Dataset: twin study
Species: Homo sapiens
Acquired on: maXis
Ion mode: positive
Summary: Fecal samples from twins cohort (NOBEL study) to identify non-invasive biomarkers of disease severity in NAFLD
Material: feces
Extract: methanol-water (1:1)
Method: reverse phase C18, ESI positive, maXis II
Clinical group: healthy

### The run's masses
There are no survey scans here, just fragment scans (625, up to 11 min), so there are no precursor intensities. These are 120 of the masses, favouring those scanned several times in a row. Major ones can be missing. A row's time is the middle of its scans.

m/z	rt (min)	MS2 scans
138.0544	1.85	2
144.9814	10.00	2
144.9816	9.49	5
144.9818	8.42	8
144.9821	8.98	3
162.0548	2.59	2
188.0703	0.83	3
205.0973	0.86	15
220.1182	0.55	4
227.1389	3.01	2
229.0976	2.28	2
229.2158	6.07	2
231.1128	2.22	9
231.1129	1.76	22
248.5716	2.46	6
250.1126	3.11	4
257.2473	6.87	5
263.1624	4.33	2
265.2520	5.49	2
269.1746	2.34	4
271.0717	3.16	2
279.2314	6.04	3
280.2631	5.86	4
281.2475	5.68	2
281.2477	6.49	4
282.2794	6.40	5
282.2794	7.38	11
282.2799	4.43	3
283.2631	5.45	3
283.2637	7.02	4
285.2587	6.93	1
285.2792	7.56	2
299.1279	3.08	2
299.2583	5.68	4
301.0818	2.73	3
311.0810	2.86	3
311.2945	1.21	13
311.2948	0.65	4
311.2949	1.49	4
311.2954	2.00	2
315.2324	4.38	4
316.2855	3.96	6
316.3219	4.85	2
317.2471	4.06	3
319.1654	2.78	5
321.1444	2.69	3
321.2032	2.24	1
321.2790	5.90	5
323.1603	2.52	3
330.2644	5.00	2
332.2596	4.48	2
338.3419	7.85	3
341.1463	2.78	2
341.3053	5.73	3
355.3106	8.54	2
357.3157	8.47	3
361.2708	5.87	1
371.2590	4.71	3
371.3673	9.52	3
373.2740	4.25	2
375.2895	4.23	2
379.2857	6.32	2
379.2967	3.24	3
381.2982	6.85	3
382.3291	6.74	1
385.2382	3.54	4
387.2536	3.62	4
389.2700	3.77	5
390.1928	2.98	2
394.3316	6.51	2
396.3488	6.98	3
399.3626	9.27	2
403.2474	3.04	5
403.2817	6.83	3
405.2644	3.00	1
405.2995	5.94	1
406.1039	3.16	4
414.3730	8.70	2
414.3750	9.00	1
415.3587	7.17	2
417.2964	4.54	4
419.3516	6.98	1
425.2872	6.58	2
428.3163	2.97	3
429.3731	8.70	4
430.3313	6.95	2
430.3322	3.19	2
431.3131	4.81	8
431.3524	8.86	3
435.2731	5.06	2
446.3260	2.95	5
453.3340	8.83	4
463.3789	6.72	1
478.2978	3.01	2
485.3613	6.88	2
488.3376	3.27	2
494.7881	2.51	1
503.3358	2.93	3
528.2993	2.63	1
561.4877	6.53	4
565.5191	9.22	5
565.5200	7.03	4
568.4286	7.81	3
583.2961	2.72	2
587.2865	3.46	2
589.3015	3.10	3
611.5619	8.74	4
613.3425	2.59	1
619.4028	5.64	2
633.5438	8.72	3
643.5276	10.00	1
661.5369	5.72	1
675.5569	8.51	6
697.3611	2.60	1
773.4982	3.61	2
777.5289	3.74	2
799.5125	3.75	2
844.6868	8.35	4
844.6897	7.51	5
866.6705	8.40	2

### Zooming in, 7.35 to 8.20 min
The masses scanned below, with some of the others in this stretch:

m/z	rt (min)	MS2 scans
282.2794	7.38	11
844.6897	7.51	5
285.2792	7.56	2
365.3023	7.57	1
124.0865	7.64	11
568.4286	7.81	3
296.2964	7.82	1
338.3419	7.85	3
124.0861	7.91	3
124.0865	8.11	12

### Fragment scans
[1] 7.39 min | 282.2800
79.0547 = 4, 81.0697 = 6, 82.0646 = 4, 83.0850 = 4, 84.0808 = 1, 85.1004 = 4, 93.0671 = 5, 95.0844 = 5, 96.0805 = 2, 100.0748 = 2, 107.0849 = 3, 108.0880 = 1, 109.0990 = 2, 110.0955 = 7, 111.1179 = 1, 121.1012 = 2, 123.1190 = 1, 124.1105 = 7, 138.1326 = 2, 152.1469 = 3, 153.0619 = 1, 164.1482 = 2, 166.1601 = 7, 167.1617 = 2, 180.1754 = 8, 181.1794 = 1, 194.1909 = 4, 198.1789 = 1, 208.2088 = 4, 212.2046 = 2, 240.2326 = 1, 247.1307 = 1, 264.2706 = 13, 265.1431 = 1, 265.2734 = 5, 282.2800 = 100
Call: Ion formula C18H36NO+; adduct and structure open. A better scan would help confirm this.

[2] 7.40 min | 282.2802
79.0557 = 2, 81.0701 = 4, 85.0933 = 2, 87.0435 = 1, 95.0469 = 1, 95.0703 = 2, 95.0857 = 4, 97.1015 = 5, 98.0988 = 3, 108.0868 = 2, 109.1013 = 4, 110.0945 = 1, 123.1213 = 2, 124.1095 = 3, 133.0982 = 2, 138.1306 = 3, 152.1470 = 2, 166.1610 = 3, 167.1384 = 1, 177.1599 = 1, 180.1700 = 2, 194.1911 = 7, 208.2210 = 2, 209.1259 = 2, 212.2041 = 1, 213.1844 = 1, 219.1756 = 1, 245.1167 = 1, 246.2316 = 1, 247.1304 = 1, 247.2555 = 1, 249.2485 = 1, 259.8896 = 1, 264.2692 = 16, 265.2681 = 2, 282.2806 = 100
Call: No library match. Formula: undetermined. Neutral losses: H2O to 264.2692. Fragments with one fitting formula: 109.1013 C8H13+, 97.1015 C7H13+, 95.0857 C7H11+, 81.0701 C6H9+.

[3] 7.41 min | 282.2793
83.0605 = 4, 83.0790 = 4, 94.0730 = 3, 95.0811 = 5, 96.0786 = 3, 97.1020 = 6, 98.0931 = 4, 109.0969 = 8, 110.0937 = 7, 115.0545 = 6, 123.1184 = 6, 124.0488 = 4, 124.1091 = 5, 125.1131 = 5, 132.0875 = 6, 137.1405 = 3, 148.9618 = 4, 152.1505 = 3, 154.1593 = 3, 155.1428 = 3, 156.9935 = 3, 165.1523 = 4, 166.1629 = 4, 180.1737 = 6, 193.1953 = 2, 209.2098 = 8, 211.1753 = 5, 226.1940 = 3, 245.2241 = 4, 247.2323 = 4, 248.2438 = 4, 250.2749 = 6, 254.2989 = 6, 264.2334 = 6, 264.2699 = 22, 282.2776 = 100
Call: Ion formula C18H36NO+; adduct and structure open.

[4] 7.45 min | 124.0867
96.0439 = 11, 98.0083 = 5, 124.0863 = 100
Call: Ion formula probably C6H10N3+. A better scan would help confirm this.

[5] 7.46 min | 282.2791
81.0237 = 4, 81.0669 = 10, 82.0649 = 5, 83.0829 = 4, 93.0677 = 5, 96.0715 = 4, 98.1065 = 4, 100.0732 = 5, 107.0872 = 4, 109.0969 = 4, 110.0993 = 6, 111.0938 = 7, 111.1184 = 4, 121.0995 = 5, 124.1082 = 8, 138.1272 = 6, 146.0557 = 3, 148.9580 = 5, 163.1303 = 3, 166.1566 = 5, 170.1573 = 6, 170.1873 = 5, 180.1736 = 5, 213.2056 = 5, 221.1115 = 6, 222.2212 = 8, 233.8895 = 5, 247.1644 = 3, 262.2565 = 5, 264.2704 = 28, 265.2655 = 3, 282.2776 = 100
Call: Ion formula C18H36NO+; adduct and structure open.

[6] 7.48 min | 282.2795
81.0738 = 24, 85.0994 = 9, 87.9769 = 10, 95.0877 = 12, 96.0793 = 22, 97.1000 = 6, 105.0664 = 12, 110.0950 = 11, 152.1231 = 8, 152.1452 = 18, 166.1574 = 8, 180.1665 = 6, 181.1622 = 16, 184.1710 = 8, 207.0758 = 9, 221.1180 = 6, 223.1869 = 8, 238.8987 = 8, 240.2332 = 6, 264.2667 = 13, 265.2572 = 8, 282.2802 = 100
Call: Ion formula probably C18H36NO+.

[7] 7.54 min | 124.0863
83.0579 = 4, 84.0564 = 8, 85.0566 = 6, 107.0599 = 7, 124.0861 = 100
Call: Ion formula C6H10N3+; adduct and structure open. A better scan would help confirm this.

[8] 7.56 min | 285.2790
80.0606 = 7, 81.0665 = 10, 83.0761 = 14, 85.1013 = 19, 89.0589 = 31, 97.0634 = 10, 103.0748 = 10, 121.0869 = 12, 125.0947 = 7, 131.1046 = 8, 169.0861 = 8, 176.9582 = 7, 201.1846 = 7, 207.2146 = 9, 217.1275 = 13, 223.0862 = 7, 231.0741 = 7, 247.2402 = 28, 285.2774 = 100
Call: Tentatively the lipid FA 18:0 (C18H36O2, [M+H]+).

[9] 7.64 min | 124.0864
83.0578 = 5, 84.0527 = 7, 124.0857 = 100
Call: Ion formula C6H10N3+; adduct and structure open. A better scan would help confirm this.

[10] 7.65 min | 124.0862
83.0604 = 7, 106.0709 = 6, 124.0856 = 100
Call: Ion formula C6H10N3+; adduct and structure open. Likely class: Diazines. A better scan would help confirm this.
Peak formulas, by exact mass: 83.0604: C4H7N2+ | 124.0856: C6H10N3+ precursor

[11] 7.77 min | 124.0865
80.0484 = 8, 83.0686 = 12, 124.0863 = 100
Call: Ion formula probably C6H10N3+. A better scan would help confirm this.

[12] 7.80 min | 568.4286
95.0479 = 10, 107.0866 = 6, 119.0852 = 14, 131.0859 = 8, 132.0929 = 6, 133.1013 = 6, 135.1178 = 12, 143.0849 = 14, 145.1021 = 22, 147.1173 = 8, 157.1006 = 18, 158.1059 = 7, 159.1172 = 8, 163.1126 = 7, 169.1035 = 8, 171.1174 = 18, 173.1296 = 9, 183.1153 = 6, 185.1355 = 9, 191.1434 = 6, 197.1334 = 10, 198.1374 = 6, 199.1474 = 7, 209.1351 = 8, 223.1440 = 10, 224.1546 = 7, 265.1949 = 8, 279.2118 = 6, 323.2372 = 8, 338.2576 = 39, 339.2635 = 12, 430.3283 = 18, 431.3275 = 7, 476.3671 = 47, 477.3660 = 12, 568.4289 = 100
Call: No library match. Formula: undetermined. Neutral losses: C3H9NO2 to 477.3660. Fragments with one fitting formula: 159.1172 C12H15+, 157.1006 C12H13+, 147.1173 C11H15+, 143.0849 C11H11+, 133.1013 C10H13+, 131.0859 C10H11+, 119.0852 C9H11+.

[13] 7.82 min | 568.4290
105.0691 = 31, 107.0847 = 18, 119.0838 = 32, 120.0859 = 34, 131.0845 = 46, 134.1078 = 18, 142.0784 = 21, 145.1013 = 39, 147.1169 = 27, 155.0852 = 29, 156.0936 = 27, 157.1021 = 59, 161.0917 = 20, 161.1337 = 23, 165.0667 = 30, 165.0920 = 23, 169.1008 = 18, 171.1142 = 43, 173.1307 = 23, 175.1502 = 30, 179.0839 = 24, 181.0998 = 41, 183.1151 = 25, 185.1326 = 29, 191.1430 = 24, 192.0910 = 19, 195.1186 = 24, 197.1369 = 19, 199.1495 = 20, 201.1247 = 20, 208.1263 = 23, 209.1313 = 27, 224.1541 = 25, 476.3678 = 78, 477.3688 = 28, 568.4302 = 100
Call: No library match. Formula: undetermined. Fragments with one fitting formula: 169.1008 C13H13+, 155.0852 C12H11+, 147.1169 C11H15+, 145.1013 C11H13+, 131.0845 C10H11+, 107.0847 C8H11+, 105.0691 C8H9+.

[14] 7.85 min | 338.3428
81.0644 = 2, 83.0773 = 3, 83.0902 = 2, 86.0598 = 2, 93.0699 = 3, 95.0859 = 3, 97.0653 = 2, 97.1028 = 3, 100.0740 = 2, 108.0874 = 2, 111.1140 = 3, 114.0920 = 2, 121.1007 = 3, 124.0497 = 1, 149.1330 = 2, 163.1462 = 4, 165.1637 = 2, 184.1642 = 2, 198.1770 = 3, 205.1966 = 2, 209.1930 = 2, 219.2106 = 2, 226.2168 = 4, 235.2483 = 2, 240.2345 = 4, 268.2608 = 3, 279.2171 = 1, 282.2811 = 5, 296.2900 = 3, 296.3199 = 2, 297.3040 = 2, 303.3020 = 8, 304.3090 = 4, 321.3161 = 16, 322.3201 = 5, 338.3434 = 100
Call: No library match. Ranked ion formulas (unconfirmed): C22H44NO+, score 0.70. Top candidate: [M+H]+ of C22H43NO. If C22H44NO+: peaks explained: 321.3161 C22H41O+, 303.3020 C22H39+, 268.2608 C17H34NO+, 226.2168 C14H28NO+, 165.1637 C12H21+, 149.1330 C11H17+, 121.1007 C9H13+, 114.0920 C6H12NO+, 97.0653 C6H9O+, 95.0859 C7H11+, 93.0699 C7H9+, 86.0598 C4H8NO+. Neutral losses: NH3 to 321.3161, C4H8 to 282.2811.

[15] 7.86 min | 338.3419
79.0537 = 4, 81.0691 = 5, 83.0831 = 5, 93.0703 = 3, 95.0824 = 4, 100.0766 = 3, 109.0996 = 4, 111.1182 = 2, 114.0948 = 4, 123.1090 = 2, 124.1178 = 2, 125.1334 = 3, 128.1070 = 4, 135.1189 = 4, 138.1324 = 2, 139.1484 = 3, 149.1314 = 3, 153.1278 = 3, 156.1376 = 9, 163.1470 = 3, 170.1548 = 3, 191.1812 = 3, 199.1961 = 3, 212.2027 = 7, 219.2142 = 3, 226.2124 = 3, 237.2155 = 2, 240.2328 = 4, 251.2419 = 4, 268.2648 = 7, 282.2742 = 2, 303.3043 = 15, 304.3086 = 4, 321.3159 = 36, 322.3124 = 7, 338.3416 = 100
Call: Tentatively the lipid FA 22:1 amide (C22H43NO, [M+H]+).
Peak formulas, by exact mass: 79.0537: C6H7+ | 81.0691: C6H9+ | 93.0703: C7H9+ | 128.1070: C7H14NO+ | 139.1484: C10H19+ | 149.1314: C11H17+ | 153.1278: C10H17O+ | 156.1376: C9H18NO+ | 163.1470: C12H19+ | 240.2328: C15H30NO+ | 303.3043: C22H39+ | 321.3159: C22H41O+ | 338.3416: C22H44NO+ precursor

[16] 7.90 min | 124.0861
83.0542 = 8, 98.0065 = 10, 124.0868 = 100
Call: Ion formula C6H10N3+; adduct and structure open. A better scan would help confirm this.

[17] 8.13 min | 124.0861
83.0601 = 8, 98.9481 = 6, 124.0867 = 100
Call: Ion formula C6H10N3+; adduct and structure open. A better scan would help confirm this.
Peak formulas, by exact mass: 83.0601: C4H7N2+ | 124.0867: C6H10N3+ precursor

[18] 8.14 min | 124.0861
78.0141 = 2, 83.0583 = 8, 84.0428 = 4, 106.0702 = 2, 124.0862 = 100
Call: Ion formula probably C6H10N3+. A better scan would help confirm this.

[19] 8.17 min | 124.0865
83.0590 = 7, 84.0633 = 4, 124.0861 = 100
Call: Ion formula C6H10N3+; adduct and structure open. A better scan would help confirm this.

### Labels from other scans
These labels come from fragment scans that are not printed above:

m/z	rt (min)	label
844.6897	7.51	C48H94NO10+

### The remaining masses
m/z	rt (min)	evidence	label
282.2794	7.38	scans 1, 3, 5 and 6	probably C18H36NO+
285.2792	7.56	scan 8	tentatively FA 18:0, C18H36O2 [M+H]+
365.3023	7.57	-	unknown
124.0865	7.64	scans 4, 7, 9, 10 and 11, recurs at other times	tentatively C6H10N3+ (perhaps background, or a peak's tail)
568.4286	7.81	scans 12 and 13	unknown
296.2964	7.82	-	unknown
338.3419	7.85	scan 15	tentatively FA 22:1 amide, C22H43NO [M+H]+, usually a lab contaminant
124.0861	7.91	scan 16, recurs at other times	probably C6H10N3+ (perhaps background, or a peak's tail)
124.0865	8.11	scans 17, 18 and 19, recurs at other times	probably C6H10N3+ (perhaps background, or a peak's tail)